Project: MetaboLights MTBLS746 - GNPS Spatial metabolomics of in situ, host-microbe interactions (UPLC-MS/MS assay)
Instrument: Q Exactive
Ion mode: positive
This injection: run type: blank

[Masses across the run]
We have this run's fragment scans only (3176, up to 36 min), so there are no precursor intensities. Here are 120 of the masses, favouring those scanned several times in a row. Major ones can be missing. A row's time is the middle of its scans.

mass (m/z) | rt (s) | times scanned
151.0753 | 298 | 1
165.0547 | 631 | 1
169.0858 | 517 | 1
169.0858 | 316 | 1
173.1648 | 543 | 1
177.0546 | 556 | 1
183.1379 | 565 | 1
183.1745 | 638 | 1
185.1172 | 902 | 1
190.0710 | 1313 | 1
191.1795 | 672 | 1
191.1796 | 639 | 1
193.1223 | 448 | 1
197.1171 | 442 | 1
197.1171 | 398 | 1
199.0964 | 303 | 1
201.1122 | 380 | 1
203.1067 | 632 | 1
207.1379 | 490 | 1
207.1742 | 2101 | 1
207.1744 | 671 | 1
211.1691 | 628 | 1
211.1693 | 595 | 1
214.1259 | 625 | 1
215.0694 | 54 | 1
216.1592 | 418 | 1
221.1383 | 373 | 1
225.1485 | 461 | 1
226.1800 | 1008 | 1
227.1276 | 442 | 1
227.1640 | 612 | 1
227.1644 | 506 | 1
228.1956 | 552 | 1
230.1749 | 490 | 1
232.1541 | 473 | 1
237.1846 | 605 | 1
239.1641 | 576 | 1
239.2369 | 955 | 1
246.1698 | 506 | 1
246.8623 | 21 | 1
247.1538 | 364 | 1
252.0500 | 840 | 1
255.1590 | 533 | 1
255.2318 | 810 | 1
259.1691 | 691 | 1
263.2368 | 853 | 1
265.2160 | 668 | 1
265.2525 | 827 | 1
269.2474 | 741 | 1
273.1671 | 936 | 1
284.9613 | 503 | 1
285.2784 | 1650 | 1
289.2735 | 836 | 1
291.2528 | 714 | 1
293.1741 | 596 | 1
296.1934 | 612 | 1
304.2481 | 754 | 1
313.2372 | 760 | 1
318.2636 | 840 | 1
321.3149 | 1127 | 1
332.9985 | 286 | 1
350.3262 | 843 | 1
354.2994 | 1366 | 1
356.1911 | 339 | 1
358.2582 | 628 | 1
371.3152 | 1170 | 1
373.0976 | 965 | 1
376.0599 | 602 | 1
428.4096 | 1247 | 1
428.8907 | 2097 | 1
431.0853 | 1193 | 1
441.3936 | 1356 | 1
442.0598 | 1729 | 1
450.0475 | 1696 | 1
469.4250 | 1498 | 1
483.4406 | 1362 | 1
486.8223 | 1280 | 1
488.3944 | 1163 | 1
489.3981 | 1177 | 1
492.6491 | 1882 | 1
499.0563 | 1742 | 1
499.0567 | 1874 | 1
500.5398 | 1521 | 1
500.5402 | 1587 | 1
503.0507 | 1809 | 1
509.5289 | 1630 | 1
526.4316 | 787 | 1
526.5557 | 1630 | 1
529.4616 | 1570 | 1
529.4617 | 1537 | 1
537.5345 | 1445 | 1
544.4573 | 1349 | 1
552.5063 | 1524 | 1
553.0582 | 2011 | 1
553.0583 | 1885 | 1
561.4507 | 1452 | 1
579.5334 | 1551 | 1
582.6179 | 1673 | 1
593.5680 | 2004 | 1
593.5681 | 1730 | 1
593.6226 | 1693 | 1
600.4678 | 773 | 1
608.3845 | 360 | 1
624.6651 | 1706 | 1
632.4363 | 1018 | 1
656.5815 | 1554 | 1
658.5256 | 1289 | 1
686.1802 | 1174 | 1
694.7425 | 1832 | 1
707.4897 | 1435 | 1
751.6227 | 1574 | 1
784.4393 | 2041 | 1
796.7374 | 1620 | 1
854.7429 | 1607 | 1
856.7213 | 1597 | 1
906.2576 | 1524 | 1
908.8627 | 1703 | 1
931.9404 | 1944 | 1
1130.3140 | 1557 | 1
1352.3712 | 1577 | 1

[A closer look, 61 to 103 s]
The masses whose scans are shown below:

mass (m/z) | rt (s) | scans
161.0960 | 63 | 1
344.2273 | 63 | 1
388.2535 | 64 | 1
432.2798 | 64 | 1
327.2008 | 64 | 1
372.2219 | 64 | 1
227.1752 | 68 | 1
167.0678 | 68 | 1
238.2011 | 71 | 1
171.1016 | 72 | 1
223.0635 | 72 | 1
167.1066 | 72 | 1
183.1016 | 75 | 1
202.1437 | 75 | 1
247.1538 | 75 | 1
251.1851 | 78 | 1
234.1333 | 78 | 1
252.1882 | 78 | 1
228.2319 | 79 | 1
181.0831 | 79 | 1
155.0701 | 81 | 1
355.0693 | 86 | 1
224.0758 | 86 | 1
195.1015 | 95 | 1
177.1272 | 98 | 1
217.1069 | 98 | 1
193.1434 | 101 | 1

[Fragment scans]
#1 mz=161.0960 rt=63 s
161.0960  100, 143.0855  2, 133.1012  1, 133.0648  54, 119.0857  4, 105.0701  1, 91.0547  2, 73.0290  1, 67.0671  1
Composition C11H13O+; not identified further. Estimated probability 1.00.
Peak assignments:
  119.0857 C9H11+
  133.0648 C9H9O+
  161.0960 precursor

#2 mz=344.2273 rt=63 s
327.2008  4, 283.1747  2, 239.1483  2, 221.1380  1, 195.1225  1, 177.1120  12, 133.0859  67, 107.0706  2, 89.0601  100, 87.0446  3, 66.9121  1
heptaethylene glycol, OCCOCCOCCOCCOCCOCCOCCO or a close isomer (C14H30O8, [M+NH4]+). Estimated probability 0.98.
Candidates for C14H30O8 [M+NH4]+, with the chance of each:
  48% heptaethylene glycol, OCCOCCOCCOCCOCCOCCOCCO
  52% other
Peak assignments:
  89.0601 C4H9O2+
  133.0859 C6H13O3+
  177.1120 C8H17O4+

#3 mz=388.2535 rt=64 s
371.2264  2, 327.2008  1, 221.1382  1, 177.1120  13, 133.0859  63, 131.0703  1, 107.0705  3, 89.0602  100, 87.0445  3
Octaethylene glycol, OCCOCCOCCOCCOCCOCCOCCOCCO or a close isomer (C16H34O9, [M+NH4]+). Estimated probability 0.93. Likely class: Organooxygen compounds.
Candidates for C16H34O9 [M+NH4]+, with the chance of each:
  46% Octaethylene glycol, OCCOCCOCCOCCOCCOCCOCCOCCO
  54% other
Peak assignments:
  89.0602 C4H9O2+
  133.0859 C6H13O3+
  177.1120 C8H17O4+

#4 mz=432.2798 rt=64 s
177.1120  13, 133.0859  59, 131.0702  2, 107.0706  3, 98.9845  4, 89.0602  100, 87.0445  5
Nonaethylene glycol, OCCOCCOCCOCCOCCOCCOCCOCCOCCO or a close isomer (C18H38O10, [M+NH4]+). Estimated probability 0.93. Likely class: Organooxygen compounds.
Candidates for C18H38O10 [M+NH4]+, with the chance of each:
  43% Nonaethylene glycol, OCCOCCOCCOCCOCCOCCOCCOCCOCCO
  57% other
Peak assignments:
  87.0445 C4H7O2+
  89.0602 C4H9O2+
  133.0859 C6H13O3+
  177.1120 C8H17O4+

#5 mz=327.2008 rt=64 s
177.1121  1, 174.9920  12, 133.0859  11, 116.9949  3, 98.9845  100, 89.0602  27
Elutes with scan 2, and together they fit one molecule, C14H30O8, as [M+NH4]+ there and [M+H]+ here. That would make the ion C14H31O8+.

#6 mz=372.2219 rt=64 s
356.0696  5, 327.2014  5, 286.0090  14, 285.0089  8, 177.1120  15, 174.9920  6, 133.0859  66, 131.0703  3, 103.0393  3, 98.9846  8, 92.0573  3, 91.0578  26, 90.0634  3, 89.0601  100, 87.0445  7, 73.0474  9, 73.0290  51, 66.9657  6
Ion C15H34NO9+, likely [M+NH4]+ of C15H30O9; structure open. Estimated probability 0.80. Likely class: Carboxylic acids and derivatives.
Candidates for C15H30O9 [M+NH4]+, with the chance of each:
  20% O=C(O)CCOCCOCCOCCOCCOCCOCCO
  10% O=COCCOCCOCCOCCOCCOCCOCCO (in silico)
  70% other
Peak assignments:
  73.0290 C3H5O2+
  87.0445 C4H7O2+
  89.0601 C4H9O2+
  133.0859 C6H13O3+
  177.1120 C8H17O4+
  327.2014 C14H31O8+

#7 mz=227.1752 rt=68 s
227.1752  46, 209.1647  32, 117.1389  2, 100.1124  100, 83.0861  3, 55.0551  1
Composition C12H23N2O2+; not identified further. Estimated probability 1.00.
Peak assignments:
  100.1124 C6H14N+
  209.1647 C12H21N2O+
  227.1752 precursor

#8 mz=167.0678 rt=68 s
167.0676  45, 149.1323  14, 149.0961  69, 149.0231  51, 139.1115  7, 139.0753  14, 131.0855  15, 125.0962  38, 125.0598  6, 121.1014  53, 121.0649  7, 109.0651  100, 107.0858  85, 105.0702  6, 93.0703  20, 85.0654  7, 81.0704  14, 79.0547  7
Tentative composition C7H12NaO3+. This ion alone may not settle the call.

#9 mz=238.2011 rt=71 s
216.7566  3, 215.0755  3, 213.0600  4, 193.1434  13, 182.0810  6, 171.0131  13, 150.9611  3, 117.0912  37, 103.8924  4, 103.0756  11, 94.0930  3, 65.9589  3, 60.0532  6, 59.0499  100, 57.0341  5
Ion C11H28NO4+, likely [M+NH4]+ of C11H24O4; structure open. Estimated probability 0.77. Likely class: Organooxygen compounds.
Peak assignments:
  57.0341 C3H5O+
  59.0499 C3H7O+
  103.0756 C5H11O2+
  117.0912 C6H13O2+
  193.1434 C9H21O4+

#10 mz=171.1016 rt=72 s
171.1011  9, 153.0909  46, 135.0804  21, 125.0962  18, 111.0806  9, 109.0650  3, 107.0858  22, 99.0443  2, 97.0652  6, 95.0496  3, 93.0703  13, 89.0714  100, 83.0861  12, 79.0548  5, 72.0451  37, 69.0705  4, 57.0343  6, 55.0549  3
Ion C9H15O3+, likely [M+H]+ of C9H14O3; structure open.

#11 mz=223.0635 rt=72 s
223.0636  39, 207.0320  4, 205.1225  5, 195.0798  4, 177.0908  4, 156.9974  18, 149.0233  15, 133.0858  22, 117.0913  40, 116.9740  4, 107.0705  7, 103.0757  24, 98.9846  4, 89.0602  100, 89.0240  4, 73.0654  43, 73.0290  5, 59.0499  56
Small ions: 117.0913 C6H13O2+, 107.0705 C4H11O3+, 103.0757 C5H11O2+, 89.0602 C4H9O2+, 73.0654 C4H9O+, 59.0499 C3H7O+. No confident formula. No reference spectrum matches.

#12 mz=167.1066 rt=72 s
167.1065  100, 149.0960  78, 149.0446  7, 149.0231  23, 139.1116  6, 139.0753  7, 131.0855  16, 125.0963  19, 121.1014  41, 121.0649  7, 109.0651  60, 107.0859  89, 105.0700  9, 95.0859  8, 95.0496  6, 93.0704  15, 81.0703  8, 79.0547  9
Composition C10H15O2+; not identified further. May be an in-source fragment. Estimated probability 1.00.
Peak assignments:
  79.0547 C6H7+
  81.0703 C6H9+
  93.0704 C7H9+
  95.0496 C6H7O+
  95.0859 C7H11+
  105.0700 C8H9+
  107.0859 C8H11+
  109.0651 C7H9O+
  121.0649 C8H9O+
  121.1014 C9H13+
  125.0963 C8H13O+
  131.0855 C10H11+
  139.0753 C8H11O2+
  139.1116 C9H15O+
  149.0960 C10H13O+
  167.1065 precursor

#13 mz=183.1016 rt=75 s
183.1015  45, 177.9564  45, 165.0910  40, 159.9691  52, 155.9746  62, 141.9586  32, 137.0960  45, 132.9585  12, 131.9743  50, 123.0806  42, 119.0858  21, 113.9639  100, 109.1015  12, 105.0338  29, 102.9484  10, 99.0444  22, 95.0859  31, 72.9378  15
Ion C10H15O3+, likely [M+H]+ of C10H14O3; structure open. Much of the strong signal is not assigned to this ion.

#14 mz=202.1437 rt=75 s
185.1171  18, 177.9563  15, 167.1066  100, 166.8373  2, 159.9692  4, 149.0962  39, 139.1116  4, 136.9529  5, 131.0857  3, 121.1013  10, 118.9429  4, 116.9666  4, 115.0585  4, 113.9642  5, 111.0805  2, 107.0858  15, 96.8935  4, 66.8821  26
Ion C10H20NO3+, likely [M+NH4]+ of C10H16O3; structure open. Estimated probability 0.94.
Candidates for C10H16O3 [M+NH4]+, with the chance of each:
  17% CC(=O)CCCCC1CCC(=O)O1 (in silico)
  3% CC(=O)CCC1CC(=O)OC1(C)C
  3% 6,6-dimethyl-5-(2-oxopropyl)oxan-2-one, CC(=O)CC1CCC(=O)OC1(C)C
  77% other
Peak assignments:
  107.0858 C8H11+
  121.1013 C9H13+
  149.0962 C10H13O+
  167.1066 C10H15O2+
  185.1171 C10H17O3+

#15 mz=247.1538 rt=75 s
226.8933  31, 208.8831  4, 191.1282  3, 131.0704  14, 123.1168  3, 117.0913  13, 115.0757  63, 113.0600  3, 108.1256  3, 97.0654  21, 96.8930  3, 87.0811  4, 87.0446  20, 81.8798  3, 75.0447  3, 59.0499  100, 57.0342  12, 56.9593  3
Ion C12H23O5+, likely [M+H]+ of C12H22O5; structure open. Estimated probability 0.71.
Peak assignments:
  57.0342 C3H5O+
  59.0499 C3H7O+
  87.0446 C4H7O2+
  97.0654 C6H9O+
  115.0757 C6H11O2+
  117.0913 C6H13O2+
  131.0704 C6H11O3+

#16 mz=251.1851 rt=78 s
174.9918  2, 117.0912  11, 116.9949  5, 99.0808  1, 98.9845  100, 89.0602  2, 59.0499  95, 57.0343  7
Ion C12H27O5+, likely [M+H]+ of C12H26O5; structure open. Estimated probability 0.96. Likely class: Organooxygen compounds.
Candidates for C12H26O5 [M+H]+, with the chance of each:
  46% Tetrapropylene glycol, CC(O)COC(C)COC(C)COC(C)CO
  10% 3-[3-[3-(3-hydroxypropoxy)propoxy]propoxy]propan-1-ol, OCCCOCCCOCCCOCCCO
  6% CC(O)COCC(C)OC(C)COCC(C)O
  6% CC(O)COC(C)COCC(C)OCC(C)O
  6% 1-[2-[2-(2-hydroxypropoxy)propoxy]propoxy]propan-2-ol, CC(O)COCC(C)OCC(C)OCC(C)O
  26% other
Peak assignments:
  57.0343 C3H5O+
  59.0499 C3H7O+
  117.0912 C6H13O2+

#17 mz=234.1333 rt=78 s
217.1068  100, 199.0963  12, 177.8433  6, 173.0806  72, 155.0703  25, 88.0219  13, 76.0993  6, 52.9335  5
[M+NH4]+ of C10H16O5, probably Lactone G (AA-DEG), O=C1CCCCC(=O)OCCOCCO1. Estimated probability 0.89.
Candidates for C10H16O5 [M+NH4]+, with the chance of each:
  89% Lactone G (AA-DEG), O=C1CCCCC(=O)OCCOCCO1
  11% other
Peak assignments:
  155.0703 C8H11O3+
  173.0806 C8H13O4+
  199.0963 C10H15O4+
  217.1068 C10H17O5+

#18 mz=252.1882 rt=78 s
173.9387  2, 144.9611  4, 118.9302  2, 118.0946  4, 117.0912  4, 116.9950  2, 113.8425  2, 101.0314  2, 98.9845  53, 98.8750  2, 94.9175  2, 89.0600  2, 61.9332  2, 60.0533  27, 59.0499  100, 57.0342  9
Ion C12H27O5+, likely [M+H]+ of C12H26O5; structure open. The selected precursor is its M+1 isotope peak. Estimated probability 0.85.

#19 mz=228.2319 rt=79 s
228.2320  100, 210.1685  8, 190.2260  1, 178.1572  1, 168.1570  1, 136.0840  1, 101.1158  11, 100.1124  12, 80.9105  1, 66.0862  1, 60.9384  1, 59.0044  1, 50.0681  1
Tentative composition C14H30NO+. This spectrum alone may not be enough to confirm it.

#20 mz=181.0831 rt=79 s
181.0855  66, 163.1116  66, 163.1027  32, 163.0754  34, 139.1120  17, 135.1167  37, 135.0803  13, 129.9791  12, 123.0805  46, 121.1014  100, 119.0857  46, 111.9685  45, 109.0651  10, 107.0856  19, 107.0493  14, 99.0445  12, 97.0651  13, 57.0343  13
Tentative composition C8H14NaO3+. This spectrum alone may not be enough to confirm it.

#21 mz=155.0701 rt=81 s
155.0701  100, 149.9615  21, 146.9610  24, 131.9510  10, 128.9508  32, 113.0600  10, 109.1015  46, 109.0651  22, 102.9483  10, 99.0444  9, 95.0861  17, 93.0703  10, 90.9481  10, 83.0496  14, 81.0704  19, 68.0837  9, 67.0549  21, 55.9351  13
Tentative composition C8H11O3+.

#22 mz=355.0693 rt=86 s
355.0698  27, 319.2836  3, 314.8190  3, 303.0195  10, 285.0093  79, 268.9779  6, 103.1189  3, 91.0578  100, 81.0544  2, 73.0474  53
Reads as siloxane background ion. Estimated probability 0.95.

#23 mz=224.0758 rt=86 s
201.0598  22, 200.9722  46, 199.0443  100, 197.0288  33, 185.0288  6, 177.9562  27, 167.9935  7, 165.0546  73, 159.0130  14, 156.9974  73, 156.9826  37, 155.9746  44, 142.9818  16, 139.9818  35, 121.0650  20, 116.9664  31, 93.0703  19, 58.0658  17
Small ions: 121.0650 C8H9O+, 93.0703 C7H9+, 58.0658 C3H8N+. No confident formula. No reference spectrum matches.

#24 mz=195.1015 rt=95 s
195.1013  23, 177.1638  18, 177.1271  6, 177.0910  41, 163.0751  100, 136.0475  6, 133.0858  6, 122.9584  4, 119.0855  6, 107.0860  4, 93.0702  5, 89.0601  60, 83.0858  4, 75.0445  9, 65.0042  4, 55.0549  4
Tentative composition C11H15O3+. This spectrum alone may not be enough to confirm it. Estimated probability 0.84.
Peak assignments:
  55.0549 C4H7+
  75.0445 C3H7O2+
  83.0858 C6H11+
  93.0702 C7H9+
  119.0855 C9H11+
  163.0751 C10H11O2+
  177.0910 C11H13O2+
  195.1013 precursor

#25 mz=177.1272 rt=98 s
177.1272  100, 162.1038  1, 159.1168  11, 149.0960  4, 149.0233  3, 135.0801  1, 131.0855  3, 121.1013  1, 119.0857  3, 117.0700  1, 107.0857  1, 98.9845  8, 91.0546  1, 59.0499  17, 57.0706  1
Composition C12H17O+; not identified further. Estimated probability 0.98.
Peak assignments:
  57.0706 C4H9+
  59.0499 C3H7O+
  91.0546 C7H7+
  107.0857 C8H11+
  117.0700 C9H9+
  119.0857 C9H11+
  131.0855 C10H11+
  149.0960 C10H13O+
  159.1168 C12H15+
  177.1272 precursor

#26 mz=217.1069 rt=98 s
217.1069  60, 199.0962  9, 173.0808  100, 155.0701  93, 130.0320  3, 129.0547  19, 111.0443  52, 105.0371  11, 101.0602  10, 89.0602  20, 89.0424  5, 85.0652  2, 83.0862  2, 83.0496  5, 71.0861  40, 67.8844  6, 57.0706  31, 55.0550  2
Composition C10H17O5+; not identified further. Estimated probability 0.99.
Peak assignments:
  57.0706 C4H9+
  71.0861 C5H11+
  83.0496 C5H7O+
  89.0602 C4H9O2+
  101.0602 C5H9O2+
  111.0443 C6H7O2+
  129.0547 C6H9O3+
  155.0701 C8H11O3+
  173.0808 C8H13O4+
  199.0962 C10H15O4+
  217.1069 precursor

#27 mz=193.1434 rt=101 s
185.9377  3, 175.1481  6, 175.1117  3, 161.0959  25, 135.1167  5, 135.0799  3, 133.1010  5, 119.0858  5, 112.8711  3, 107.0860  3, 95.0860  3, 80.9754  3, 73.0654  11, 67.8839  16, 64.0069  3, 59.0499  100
Ion C9H21O4+, likely [M+H]+ of C9H20O4; structure open. Estimated probability 0.94.
Candidates for C9H20O4 [M+H]+, with the chance of each:
  22% 2-[2-(2-hydroxypropoxy)propoxy]propan-1-ol, CC(O)COC(C)COC(C)CO
  8% 3-[3-(3-hydroxypropoxy)propoxy]propan-1-ol, OCCCOCCCOCCCO
  3% 1-[2-(2-hydroxypropoxy)propoxy]propan-2-ol, CC(O)COCC(C)OCC(C)O
  67% other
Peak assignments:
  59.0499 C3H7O+
  73.0654 C4H9O+

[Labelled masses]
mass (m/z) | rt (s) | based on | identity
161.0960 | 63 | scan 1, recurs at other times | C11H13O+ (perhaps background, or a peak's tail)
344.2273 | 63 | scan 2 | heptaethylene glycol or an isomer, C14H30O8 [M+NH4]+, usually a lab contaminant
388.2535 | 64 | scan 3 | Octaethylene glycol or an isomer, C16H34O9 [M+NH4]+, usually a lab contaminant
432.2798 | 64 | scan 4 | Nonaethylene glycol or an isomer, C18H38O10 [M+NH4]+, usually a lab contaminant
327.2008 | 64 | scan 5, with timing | probably [M+H]+ of the molecule that gives 344.2273 (heptaethylene glycol or an isomer), usually a lab contaminant
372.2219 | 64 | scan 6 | probably C15H30O9 [M+NH4]+
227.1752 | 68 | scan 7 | C12H23N2O2+
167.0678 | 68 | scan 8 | tentatively C7H12NaO3+
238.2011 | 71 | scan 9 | probably C11H24O4 [M+NH4]+
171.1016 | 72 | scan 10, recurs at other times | probably C9H14O3 [M+H]+ (perhaps background, or a peak's tail)
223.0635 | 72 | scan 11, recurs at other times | not assigned (perhaps background, or a peak's tail)
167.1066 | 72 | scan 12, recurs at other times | C10H15O2+ (perhaps background, or a peak's tail)
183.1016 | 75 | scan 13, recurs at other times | probably C10H14O3 [M+H]+ (the spectrum may be mixed) (perhaps background, or a peak's tail)
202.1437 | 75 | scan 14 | probably C10H16O3 [M+NH4]+
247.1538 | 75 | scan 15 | probably C12H22O5 [M+H]+
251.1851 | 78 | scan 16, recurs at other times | probably C12H26O5 [M+H]+ (perhaps background, or a peak's tail)
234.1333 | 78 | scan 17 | likely Lactone G (AA-DEG), C10H16O5 [M+NH4]+, usually a lab contaminant
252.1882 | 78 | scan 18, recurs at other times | perhaps an isotope peak of C12H27O5+ (perhaps background, or a peak's tail)
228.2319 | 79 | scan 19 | tentatively C14H30NO+
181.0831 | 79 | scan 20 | tentatively C8H14NaO3+
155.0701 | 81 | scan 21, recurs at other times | tentatively C8H11O3+ (perhaps background, or a peak's tail)
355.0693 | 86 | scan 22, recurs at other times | probably a siloxane background ion (perhaps background, or a peak's tail)
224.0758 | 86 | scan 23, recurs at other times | not assigned (perhaps background, or a peak's tail)
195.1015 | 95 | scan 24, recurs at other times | tentatively C11H15O3+ (perhaps background, or a peak's tail)
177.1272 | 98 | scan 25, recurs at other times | C12H17O+ (perhaps background, or a peak's tail)
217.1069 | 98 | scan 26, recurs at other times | C10H17O5+ (perhaps background, or a peak's tail)
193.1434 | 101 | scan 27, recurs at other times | probably C9H20O4 [M+H]+ (perhaps background, or a peak's tail)

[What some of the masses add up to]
- At 63 s, 2 masses probably come from one molecule, heptaethylene glycol or an isomer (C14H30O8), usually a lab contaminant: 344.2273 [M+NH4]+ and 327.2008 [M+H]+.